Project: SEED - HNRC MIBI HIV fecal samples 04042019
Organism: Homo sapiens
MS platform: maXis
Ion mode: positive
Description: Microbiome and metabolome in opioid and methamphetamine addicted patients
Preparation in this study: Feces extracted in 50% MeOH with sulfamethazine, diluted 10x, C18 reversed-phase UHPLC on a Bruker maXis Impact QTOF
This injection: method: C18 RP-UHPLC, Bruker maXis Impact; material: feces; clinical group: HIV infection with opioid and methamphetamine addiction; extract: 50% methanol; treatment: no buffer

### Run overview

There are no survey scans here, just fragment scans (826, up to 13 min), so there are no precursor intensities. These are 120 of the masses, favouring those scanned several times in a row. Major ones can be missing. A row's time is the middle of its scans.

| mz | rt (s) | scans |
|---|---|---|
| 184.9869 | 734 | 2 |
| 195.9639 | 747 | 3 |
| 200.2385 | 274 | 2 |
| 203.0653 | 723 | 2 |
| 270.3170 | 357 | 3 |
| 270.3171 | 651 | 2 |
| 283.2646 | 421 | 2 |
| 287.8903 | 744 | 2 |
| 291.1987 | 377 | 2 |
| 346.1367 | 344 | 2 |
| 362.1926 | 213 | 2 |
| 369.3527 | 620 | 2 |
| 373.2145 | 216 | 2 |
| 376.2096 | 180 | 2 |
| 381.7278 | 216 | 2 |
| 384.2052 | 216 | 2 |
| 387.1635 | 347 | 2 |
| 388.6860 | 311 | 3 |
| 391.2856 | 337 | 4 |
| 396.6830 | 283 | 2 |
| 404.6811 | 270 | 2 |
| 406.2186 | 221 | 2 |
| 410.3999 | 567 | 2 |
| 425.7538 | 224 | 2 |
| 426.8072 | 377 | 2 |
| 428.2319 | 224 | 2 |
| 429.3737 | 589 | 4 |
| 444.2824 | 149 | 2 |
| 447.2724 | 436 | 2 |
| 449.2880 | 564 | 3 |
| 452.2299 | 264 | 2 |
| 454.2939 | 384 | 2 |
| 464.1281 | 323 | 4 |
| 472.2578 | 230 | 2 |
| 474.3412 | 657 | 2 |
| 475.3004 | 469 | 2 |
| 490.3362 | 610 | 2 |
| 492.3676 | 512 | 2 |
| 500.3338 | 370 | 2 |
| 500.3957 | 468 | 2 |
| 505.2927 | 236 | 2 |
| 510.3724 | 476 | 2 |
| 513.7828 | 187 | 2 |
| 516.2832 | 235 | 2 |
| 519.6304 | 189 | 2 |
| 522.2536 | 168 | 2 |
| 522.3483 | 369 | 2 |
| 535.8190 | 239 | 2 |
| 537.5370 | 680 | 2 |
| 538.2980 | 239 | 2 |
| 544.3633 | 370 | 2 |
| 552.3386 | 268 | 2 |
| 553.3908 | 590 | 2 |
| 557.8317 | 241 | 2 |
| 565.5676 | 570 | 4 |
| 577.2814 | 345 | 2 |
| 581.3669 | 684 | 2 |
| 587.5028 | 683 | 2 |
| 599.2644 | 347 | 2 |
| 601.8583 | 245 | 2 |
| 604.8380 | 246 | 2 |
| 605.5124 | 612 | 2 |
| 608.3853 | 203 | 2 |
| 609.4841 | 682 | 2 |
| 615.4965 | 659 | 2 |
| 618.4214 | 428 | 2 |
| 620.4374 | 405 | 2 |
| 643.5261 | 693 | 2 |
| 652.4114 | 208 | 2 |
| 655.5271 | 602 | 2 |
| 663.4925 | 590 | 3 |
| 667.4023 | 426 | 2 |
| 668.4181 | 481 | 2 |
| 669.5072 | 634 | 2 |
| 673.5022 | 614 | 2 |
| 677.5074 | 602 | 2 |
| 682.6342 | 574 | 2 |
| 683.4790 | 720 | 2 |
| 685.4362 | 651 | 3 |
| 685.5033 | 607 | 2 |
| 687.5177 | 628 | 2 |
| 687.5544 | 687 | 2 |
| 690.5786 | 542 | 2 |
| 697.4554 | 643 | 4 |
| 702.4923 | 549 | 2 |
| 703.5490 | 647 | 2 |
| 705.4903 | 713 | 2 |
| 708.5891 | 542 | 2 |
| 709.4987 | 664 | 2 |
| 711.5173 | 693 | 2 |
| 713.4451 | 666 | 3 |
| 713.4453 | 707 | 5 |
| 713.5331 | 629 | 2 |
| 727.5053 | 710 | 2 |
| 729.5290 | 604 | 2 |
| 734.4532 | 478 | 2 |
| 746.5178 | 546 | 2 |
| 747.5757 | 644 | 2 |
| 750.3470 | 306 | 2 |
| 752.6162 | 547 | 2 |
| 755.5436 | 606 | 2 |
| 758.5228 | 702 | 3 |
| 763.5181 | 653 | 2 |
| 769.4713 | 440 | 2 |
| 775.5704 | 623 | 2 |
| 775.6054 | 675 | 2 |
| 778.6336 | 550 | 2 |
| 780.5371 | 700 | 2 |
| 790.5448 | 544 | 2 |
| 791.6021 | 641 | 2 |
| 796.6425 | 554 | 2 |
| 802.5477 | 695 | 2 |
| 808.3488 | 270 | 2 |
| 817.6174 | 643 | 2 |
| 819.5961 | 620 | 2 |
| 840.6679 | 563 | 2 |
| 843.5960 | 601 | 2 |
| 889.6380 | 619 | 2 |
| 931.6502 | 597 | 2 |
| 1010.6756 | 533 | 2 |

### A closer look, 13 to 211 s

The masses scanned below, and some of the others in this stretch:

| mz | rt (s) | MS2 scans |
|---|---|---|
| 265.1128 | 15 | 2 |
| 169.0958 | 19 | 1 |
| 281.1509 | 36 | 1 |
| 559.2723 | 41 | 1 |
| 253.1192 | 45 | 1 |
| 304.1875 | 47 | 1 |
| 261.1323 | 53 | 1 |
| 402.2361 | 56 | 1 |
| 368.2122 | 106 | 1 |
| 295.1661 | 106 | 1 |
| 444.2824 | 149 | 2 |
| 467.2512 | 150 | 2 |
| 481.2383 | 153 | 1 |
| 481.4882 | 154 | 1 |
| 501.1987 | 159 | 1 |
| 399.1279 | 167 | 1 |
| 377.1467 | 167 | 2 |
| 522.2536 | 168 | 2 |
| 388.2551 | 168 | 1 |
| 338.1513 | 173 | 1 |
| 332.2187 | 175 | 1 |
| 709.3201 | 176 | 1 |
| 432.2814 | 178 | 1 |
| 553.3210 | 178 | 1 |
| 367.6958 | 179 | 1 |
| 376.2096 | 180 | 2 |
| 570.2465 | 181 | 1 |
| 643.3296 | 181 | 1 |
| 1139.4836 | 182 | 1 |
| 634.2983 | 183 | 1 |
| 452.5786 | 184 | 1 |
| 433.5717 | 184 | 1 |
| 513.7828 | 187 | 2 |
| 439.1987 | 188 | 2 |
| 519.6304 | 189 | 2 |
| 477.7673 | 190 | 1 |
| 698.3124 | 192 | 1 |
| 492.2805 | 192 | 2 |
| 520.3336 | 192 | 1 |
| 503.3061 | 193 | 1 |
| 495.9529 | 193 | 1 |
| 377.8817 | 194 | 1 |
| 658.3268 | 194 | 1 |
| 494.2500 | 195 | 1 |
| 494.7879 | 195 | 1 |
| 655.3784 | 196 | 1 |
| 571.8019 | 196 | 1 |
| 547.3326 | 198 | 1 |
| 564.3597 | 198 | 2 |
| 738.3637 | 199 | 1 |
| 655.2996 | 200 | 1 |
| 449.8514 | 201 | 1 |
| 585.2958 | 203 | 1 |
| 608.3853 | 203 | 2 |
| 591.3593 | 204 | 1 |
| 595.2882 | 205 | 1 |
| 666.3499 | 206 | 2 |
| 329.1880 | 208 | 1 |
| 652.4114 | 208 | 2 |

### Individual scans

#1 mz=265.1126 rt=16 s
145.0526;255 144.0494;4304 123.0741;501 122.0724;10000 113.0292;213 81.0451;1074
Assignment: [M]+ of Thiamine (C12H17N4OS); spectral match. Cc1ncc(C[n+]2csc(CCO)c2C)c(=N)[nH]1. Class: Diazines.
Peaks: 144.0494 C6H10NOS+ | 122.0724 C6H8N3+ | 81.0451 C4H5N2+

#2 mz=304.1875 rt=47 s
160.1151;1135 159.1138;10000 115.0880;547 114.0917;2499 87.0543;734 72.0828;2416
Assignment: Likely formula C13H25N3O5 ([M+H]+, ion C13H26N3O5+).
Structure candidates for C13H25N3O5 [M+H]+, most likely first: Ser-Val-Val, CC(C)C(NC(=O)C(NC(=O)C(N)CO)C(C)C)C(=O)O, p=49% | Val-Ser-Val, CC(C)C(N)C(=O)NC(CO)C(=O)NC(C(=O)O)C(C)C, p=5% | none of these, p=46%
Peaks: 159.1138 C7H15N2O2+ | 115.0880 C5H11N2O+ | 114.0917 C6H12NO+

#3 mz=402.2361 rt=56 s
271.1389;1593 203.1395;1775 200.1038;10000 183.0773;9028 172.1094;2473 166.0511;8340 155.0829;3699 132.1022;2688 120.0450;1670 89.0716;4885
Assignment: Likely formula C17H31N5O6 ([M+H]+, ion C17H32N5O6+).
Peaks: 203.1395 C9H19N2O3+ | 200.1038 C8H14N3O3+ | 183.0773 C8H11N2O3+ | 172.1094 C7H14N3O2+ | 166.0511 C8H8NO3+ | 155.0829 C7H11N2O2+ | 132.1022 C6H14NO2+ | 120.0450 C7H6NO+ | 89.0716 C3H9N2O+

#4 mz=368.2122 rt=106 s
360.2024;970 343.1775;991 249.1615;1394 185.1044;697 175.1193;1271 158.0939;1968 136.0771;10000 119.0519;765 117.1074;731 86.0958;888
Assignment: Low-mass fragments fit 136.0771 C8H10NO+, 86.0958 C5H12N+.

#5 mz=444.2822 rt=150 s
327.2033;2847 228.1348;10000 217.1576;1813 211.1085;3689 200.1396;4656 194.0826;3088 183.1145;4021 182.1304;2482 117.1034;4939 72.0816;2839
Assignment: Likely formula C20H37N5O6 ([M+H]+, ion C20H38N5O6+).
Structure candidates for C20H37N5O6 [M+H]+, most likely first: CC(C)C(N)C(=O)NC(CCC(N)=O)C(=O)NC(C(=O)NC(C(=O)O)C(C)C)C(C)C (in silico), p=17% | none of these, p=83%
Peaks: 327.2033 C15H27N4O4+ | 228.1348 C10H18N3O3+ | 217.1576 C10H21N2O3+ | 211.1085 C10H15N2O3+ | 200.1396 C9H18N3O2+ | 194.0826 C10H12NO3+ | 183.1145 C9H15N2O2+ | 182.1304 C9H16N3O+ | 117.1034 C5H13N2O+ | 72.0816 C4H10N+

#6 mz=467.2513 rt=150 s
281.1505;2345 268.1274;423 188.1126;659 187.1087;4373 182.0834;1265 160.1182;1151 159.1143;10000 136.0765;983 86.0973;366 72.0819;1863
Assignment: Likely formula C22H34N4O7 ([M+H]+, ion C22H35N4O7+). Class: Polypeptides.
Structure candidates for C22H34N4O7 [M+H]+, most likely first: CC(C)C(NC(=O)C(N)CO)C(=O)NC(C(=O)NC(Cc1ccc(O)cc1)C(=O)O)C(C)C (in silico), p=14% | none of these, p=86%
Peaks: 281.1505 C14H21N2O4+ | 187.1087 C8H15N2O3+ | 182.0834 C9H12NO3+ | 159.1143 C7H15N2O2+ | 136.0765 C8H10NO+ | 72.0819 C4H10N+

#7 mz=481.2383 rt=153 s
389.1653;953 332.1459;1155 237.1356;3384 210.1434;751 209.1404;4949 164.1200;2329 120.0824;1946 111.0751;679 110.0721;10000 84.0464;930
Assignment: Low-mass fragments fit 120.0824 C8H10N+.

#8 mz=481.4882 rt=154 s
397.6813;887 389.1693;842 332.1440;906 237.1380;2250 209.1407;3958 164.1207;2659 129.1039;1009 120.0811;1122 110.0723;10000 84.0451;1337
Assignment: Low-mass fragments fit 129.1039 C6H13N2O+, 120.0811 C8H10N+, 84.0451 C4H6NO+.

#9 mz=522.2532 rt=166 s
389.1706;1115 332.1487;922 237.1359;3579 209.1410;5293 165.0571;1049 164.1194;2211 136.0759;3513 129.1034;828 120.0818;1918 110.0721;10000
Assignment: Low-mass fragments fit 120.0818 C8H10N+.

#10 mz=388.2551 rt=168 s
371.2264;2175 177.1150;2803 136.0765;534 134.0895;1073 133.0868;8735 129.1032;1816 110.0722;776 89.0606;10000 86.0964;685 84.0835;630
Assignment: The ion is C16H38NO9+. Class: Organooxygen compounds.
Peaks: 177.1150 C11H15NO+• | 133.0868 C6H13O3+ | 89.0606 C4H9O2+

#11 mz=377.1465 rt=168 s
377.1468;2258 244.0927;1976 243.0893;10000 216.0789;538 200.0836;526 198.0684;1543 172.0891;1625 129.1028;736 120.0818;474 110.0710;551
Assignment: C17H20N4O6, seen as [M+H]+; assigned to Riboflavin, Cc1cc2nc3c(=O)[nH]c(=O)nc-3n(CC(O)C(O)C(O)CO)c2cc1C. Class: Pteridines and derivatives.
Structure candidates for C17H20N4O6 [M+H]+, most likely first: Riboflavin, Cc1cc2nc3c(=O)[nH]c(=O)nc-3n(CC(O)C(O)C(O)CO)c2cc1C, p=93% | none of these, p=7%
Peaks: 377.1468 precursor | 216.0789 C11H10N3O2+ | 200.0836 C11H10N3O+ | 198.0684 C11H8N3O+ | 129.1028 C6H13N2O+ | 120.0818 C8H10N+ | 110.0710 C5H8N3+

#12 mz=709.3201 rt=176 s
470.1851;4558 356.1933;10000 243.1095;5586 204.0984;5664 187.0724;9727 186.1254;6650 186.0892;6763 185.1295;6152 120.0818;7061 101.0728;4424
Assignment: Low-mass fragments fit 120.0818 C8H10N+, 101.0728 C4H9N2O+.

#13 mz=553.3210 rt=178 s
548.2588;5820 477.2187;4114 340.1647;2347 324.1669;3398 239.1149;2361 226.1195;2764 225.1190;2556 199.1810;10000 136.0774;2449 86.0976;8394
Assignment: Low-mass fragments fit 136.0774 C8H10NO+, 86.0976 C5H12N+.

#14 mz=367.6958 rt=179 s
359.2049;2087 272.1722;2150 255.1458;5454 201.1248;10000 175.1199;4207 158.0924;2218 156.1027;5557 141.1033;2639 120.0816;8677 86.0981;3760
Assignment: Low-mass fragments fit 120.0816 C8H10N+, 86.0981 C5H12N+.

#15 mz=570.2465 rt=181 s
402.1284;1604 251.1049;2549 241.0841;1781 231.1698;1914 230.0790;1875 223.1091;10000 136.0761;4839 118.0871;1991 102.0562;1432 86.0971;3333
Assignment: Low-mass fragments fit 118.0871 C5H12NO2+, 102.0562 C4H8NO2+, 86.0971 C5H12N+.

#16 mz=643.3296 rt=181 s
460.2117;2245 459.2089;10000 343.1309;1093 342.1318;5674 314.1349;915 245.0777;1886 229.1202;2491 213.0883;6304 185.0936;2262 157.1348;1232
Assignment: Likely formula C28H46N6O11 ([M+H]+, ion C28H47N6O11+). Class: Polypeptides.
Peaks: 245.0777 C9H13N2O6+ | 185.0936 C8H13N2O3+ | 157.1348 C8H17N2O+

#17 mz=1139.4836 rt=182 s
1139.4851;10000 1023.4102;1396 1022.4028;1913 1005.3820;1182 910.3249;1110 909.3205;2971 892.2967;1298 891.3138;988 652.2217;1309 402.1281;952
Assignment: Not annotated.

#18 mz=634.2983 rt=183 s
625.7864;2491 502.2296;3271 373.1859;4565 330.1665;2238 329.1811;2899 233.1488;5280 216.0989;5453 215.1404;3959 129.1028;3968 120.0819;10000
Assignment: Low-mass fragments fit 120.0819 C8H10N+.

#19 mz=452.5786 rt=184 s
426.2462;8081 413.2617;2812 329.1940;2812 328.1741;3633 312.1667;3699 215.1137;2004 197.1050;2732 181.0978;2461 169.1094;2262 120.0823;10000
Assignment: Low-mass fragments fit 120.0823 C8H10N+.

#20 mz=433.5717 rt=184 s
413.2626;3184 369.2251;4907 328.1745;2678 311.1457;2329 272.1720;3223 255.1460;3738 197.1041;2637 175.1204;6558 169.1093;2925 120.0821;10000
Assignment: Low-mass fragments fit 120.0821 C8H10N+.

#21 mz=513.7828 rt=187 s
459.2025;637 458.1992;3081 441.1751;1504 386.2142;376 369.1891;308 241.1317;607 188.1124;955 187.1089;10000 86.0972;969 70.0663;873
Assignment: Low-mass fragments fit 86.0972 C5H12N+, 70.0663 C4H8N+.

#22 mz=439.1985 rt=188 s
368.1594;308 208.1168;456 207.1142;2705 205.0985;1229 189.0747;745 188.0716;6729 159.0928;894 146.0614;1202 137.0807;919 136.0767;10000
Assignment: Likely formula C23H26N4O5 ([M+H]+, ion C23H27N4O5+). Class: Polypeptides.
Structure candidates for C23H26N4O5 [M+H]+, most likely first: CC(N)C(=O)NC(Cc1ccc(O)cc1)C(=O)NC(Cc1c[nH]c2ccccc12)C(=O)O, p=44% | none of these, p=56%
Peaks: 207.1142 C11H15N2O2+ | 205.0985 C11H13N2O2+ | 188.0716 C11H10NO2+ | 159.0928 C10H11N2+ | 146.0614 C9H8NO+ | 136.0767 C8H10NO+

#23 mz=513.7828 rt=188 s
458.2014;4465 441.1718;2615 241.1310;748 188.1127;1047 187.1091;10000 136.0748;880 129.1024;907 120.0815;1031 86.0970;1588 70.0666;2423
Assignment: Low-mass fragments fit 120.0815 C8H10N+, 86.0970 C5H12N+, 70.0666 C4H8N+.

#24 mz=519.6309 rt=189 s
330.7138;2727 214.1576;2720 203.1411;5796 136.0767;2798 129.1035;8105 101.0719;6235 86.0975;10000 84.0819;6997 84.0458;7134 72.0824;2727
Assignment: Low-mass fragments fit 101.0719 C4H9N2O+, 86.0975 C5H12N+, 84.0819 C5H10N+, 84.0458 C4H6NO+, 72.0824 C4H10N+.

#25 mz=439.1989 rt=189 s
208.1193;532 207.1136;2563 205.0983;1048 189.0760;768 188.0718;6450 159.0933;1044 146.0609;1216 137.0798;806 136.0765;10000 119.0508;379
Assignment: Likely formula C23H26N4O5 ([M+H]+, ion C23H27N4O5+). Class: Polypeptides.
Structure candidates for C23H26N4O5 [M+H]+, most likely first: CC(N)C(=O)NC(Cc1ccc(O)cc1)C(=O)NC(Cc1c[nH]c2ccccc12)C(=O)O, p=44% | none of these, p=56%
Peaks: 207.1136 C11H15N2O2+ | 205.0983 C11H13N2O2+ | 188.0718 C11H10NO2+ | 159.0933 C10H11N2+ | 146.0609 C9H8NO+ | 136.0765 C8H10NO+

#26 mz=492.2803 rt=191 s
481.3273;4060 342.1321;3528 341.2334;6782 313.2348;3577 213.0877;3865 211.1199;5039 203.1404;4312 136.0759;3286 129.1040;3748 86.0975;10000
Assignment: Low-mass fragments fit 129.1040 C6H13N2O+, 86.0975 C5H12N+.

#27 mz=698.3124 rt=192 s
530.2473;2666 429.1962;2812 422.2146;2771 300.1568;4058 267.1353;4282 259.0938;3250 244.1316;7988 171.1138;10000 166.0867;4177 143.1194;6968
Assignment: Unassigned.

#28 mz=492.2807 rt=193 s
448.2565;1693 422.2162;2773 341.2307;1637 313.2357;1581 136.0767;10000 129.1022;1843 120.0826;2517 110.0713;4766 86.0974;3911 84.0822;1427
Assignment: Tentative composition C22H39N5NaO6+. The call may need more than this one scan.
Peaks: 313.2357 C16H34NaO4+ | 136.0767 C8H10NO+ | 129.1022 C6H13N2O+ | 120.0826 C8H10N+ | 110.0713 C5H8N3+ | 86.0974 C5H12N+ | 84.0822 C5H10N+

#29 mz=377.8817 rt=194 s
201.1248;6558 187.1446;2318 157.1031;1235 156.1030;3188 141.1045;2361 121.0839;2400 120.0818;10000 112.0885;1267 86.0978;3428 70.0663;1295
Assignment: Low-mass fragments fit 157.1031 C12H13+, 120.0818 C8H10N+, 86.0978 C5H12N+, 70.0663 C4H8N+.

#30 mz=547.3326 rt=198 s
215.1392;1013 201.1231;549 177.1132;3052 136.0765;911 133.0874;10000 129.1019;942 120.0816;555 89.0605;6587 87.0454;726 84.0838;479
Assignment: [M+H]+ of C24H50O13, probably dodecaethylene glycol, OCCOCCOCCOCCOCCOCCOCCOCCOCCOCCOCCOCCO. Class: Organooxygen compounds.
Structure candidates for C24H50O13 [M+H]+, most likely first: dodecaethylene glycol, OCCOCCOCCOCCOCCOCCOCCOCCOCCOCCOCCOCCO, p=77% | none of these, p=23%
Peaks: 177.1132 C8H17O4+ | 133.0874 C6H13O3+ | 89.0605 C4H9O2+ | 87.0454 C4H7O2+

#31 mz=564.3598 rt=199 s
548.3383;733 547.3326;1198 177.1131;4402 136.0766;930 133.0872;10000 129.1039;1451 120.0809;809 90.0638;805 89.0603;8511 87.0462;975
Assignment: Comes out with scan 30, and together they fit one molecule, C24H50O13, as [M+H]+ there and [M+NH4]+ here. That would make the ion C24H54NO13+.
Peaks: 547.3326 C24H51O13+ (NH3 lost) | 177.1131 C8H17O4+ | 133.0872 C6H13O3+ | 89.0603 C4H9O2+

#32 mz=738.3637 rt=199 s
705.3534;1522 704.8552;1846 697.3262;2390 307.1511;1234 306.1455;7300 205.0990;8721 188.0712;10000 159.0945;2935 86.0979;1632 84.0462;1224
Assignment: Tentative composition C40H48N7O7+.
Peaks: 697.3262 C37H43N7O7+• | 205.0990 C11H13N2O2+ | 188.0712 C11H10NO2+ | 86.0979 C5H12N+

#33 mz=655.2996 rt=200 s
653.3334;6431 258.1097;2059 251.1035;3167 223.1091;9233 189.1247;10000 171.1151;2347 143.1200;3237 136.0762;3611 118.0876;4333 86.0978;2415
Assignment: Low-mass fragments fit 143.1200 C7H15N2O+, 118.0876 C5H12NO2+, 86.0978 C5H12N+.

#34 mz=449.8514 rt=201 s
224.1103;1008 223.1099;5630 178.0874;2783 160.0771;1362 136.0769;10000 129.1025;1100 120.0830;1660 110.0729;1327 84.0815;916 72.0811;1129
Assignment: Low-mass fragments fit 84.0815 C5H10N+, 72.0811 C4H10N+.

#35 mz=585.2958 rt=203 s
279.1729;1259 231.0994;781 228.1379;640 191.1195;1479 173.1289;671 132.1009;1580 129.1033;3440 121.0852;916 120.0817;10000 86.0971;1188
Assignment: Low-mass fragments fit 120.0817 C8H10N+, 86.0971 C5H12N+.

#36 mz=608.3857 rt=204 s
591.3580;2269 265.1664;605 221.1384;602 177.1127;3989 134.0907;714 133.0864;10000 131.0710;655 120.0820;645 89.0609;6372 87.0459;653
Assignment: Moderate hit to HO-PEG13-OH, O(CCOCCOCCOCCOCCOCCO)CCOCCOCCOCCOCCOCCOCCO; C26H54O14 as [M+NH4]+. The formula is firmer than the structure.
Peaks: 265.1664 C12H25O6+ | 221.1384 C10H21O5+ | 177.1127 C8H17O4+ | 133.0864 C6H13O3+ | 89.0609 C4H9O2+

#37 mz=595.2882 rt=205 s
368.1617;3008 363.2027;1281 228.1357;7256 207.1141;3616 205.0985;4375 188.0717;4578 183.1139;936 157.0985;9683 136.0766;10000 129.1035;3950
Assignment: Likely formula C30H38N6O7 ([M+H]+, ion C30H39N6O7+). Class: Polypeptides.
Peaks: 228.1357 C10H18N3O3+ | 207.1141 C11H15N2O2+ | 205.0985 C11H13N2O2+ | 188.0717 C11H10NO2+ | 183.1139 C9H15N2O2+ | 157.0985 C7H13N2O2+ | 136.0766 C8H10NO+ | 129.1035 C6H13N2O+

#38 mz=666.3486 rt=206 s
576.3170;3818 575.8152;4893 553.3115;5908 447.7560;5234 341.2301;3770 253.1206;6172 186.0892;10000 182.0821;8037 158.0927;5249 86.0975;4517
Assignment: Low-mass fragments fit 86.0975 C5H12N+.

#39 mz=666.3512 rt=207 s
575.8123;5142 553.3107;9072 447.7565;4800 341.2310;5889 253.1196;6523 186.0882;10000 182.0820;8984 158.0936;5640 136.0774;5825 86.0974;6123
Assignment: Low-mass fragments fit 136.0774 C8H10NO+, 86.0974 C5H12N+.

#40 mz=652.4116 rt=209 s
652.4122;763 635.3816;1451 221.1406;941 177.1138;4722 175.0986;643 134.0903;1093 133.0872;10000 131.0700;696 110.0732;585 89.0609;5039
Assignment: [M+NH4]+ of C28H58O15. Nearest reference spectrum HO-PEG14-OH, OCCOCCOCCOCCOCCOCCOCCOCCOCCOCCOCCOCCOCCOCCO; the fit is partial, so an isomer is as likely.
Peaks: 652.4122 precursor | 221.1406 C10H21O5+ | 177.1138 C8H17O4+ | 175.0986 C8H15O4+ | 133.0872 C6H13O3+ | 131.0700 C6H11O3+ | 89.0609 C4H9O2+

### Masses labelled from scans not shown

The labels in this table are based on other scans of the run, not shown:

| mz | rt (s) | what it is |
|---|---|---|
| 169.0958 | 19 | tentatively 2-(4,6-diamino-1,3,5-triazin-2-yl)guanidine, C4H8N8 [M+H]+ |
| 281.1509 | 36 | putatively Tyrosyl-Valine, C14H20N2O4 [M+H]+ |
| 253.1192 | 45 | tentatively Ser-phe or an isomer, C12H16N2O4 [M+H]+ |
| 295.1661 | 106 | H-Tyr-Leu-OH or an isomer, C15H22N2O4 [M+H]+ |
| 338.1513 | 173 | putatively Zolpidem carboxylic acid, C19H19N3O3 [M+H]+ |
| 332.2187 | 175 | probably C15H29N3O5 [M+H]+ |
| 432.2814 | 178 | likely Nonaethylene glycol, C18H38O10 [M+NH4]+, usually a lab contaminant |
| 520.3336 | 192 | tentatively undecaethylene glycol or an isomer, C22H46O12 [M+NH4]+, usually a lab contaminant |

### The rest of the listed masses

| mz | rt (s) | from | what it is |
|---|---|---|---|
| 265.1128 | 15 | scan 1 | putatively Thiamine, C12H17N4OS [M]+ |
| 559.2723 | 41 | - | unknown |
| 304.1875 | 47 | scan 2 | probably C13H25N3O5 [M+H]+ |
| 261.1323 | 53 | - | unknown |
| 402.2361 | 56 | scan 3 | probably C17H31N5O6 [M+H]+ |
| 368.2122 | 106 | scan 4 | unknown |
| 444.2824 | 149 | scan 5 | probably C20H37N5O6 [M+H]+ |
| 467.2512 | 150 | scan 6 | probably C22H34N4O7 [M+H]+ |
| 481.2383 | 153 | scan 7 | unknown |
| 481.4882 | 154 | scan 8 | unknown |
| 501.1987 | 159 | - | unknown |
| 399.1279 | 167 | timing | probably [M+Na]+ of the molecule that gives 377.1467 (Riboflavin) |
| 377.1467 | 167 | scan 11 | Riboflavin, C17H20N4O6 [M+H]+ |
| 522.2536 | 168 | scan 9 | unknown |
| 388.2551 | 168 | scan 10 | C16H38NO9+ |
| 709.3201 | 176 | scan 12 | unknown |
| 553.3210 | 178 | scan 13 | unknown |
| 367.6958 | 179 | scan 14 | unknown |
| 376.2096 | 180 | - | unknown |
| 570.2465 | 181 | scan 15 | unknown |
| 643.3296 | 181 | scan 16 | probably C28H46N6O11 [M+H]+ |
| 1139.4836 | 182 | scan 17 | unknown |
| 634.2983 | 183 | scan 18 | unknown |
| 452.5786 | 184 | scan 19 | unknown |
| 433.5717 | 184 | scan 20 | unknown |
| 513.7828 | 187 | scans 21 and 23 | unknown |
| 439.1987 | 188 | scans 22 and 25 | probably C23H26N4O5 [M+H]+ |
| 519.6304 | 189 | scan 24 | unknown |
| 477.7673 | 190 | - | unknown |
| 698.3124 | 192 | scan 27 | unknown |
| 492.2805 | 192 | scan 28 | tentatively C22H39N5NaO6+ |
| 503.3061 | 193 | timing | probably [M+H]+ of the molecule that gives 520.3336 (tentatively undecaethylene glycol or an isomer), usually a lab contaminant |
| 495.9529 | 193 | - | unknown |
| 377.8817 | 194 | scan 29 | unknown |
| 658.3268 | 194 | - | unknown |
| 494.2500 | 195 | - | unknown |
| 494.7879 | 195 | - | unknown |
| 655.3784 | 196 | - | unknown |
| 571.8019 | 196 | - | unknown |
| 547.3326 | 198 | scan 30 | likely dodecaethylene glycol, C24H50O13 [M+H]+, usually a lab contaminant |
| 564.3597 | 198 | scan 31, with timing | probably [M+NH4]+ of the molecule that gives 547.3326 (likely dodecaethylene glycol), usually a lab contaminant |
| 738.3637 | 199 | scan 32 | tentatively C40H48N7O7+ |
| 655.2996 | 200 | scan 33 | unknown |
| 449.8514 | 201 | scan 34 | unknown |
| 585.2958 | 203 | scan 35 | unknown |
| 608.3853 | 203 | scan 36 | tentatively HO-PEG13-OH or an isomer, C26H54O14 [M+NH4]+, usually a lab contaminant |
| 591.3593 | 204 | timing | probably [M+H]+ of the molecule that gives 608.3853 (tentatively HO-PEG13-OH or an isomer), usually a lab contaminant |
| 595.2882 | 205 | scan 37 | probably C30H38N6O7 [M+H]+ |
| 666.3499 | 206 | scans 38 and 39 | unknown |
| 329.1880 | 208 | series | likely an ethoxylated polymer, in a series with steps of C2H4O |
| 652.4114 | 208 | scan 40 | tentatively HO-PEG14-OH or an isomer, C28H58O15 [M+NH4]+, usually a lab contaminant |

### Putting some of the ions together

- At 167 s, 2 masses probably come from one molecule, Riboflavin (C17H20N4O6): 377.1467 [M+H]+ and 399.1279 [M+Na]+.
- At 192 s, 2 masses probably come from one molecule, tentatively undecaethylene glycol or an isomer (C22H46O12), usually a lab contaminant: 520.3336 [M+NH4]+ and 503.3061 [M+H]+.
- At 198 s, 2 masses probably come from one molecule, likely dodecaethylene glycol (C24H50O13), usually a lab contaminant: 547.3326 [M+H]+ and 564.3597 [M+NH4]+.
- At 203 s, 2 masses probably come from one molecule, tentatively HO-PEG13-OH or an isomer (C26H54O14), usually a lab contaminant: 608.3853 [M+NH4]+ and 591.3593 [M+H]+.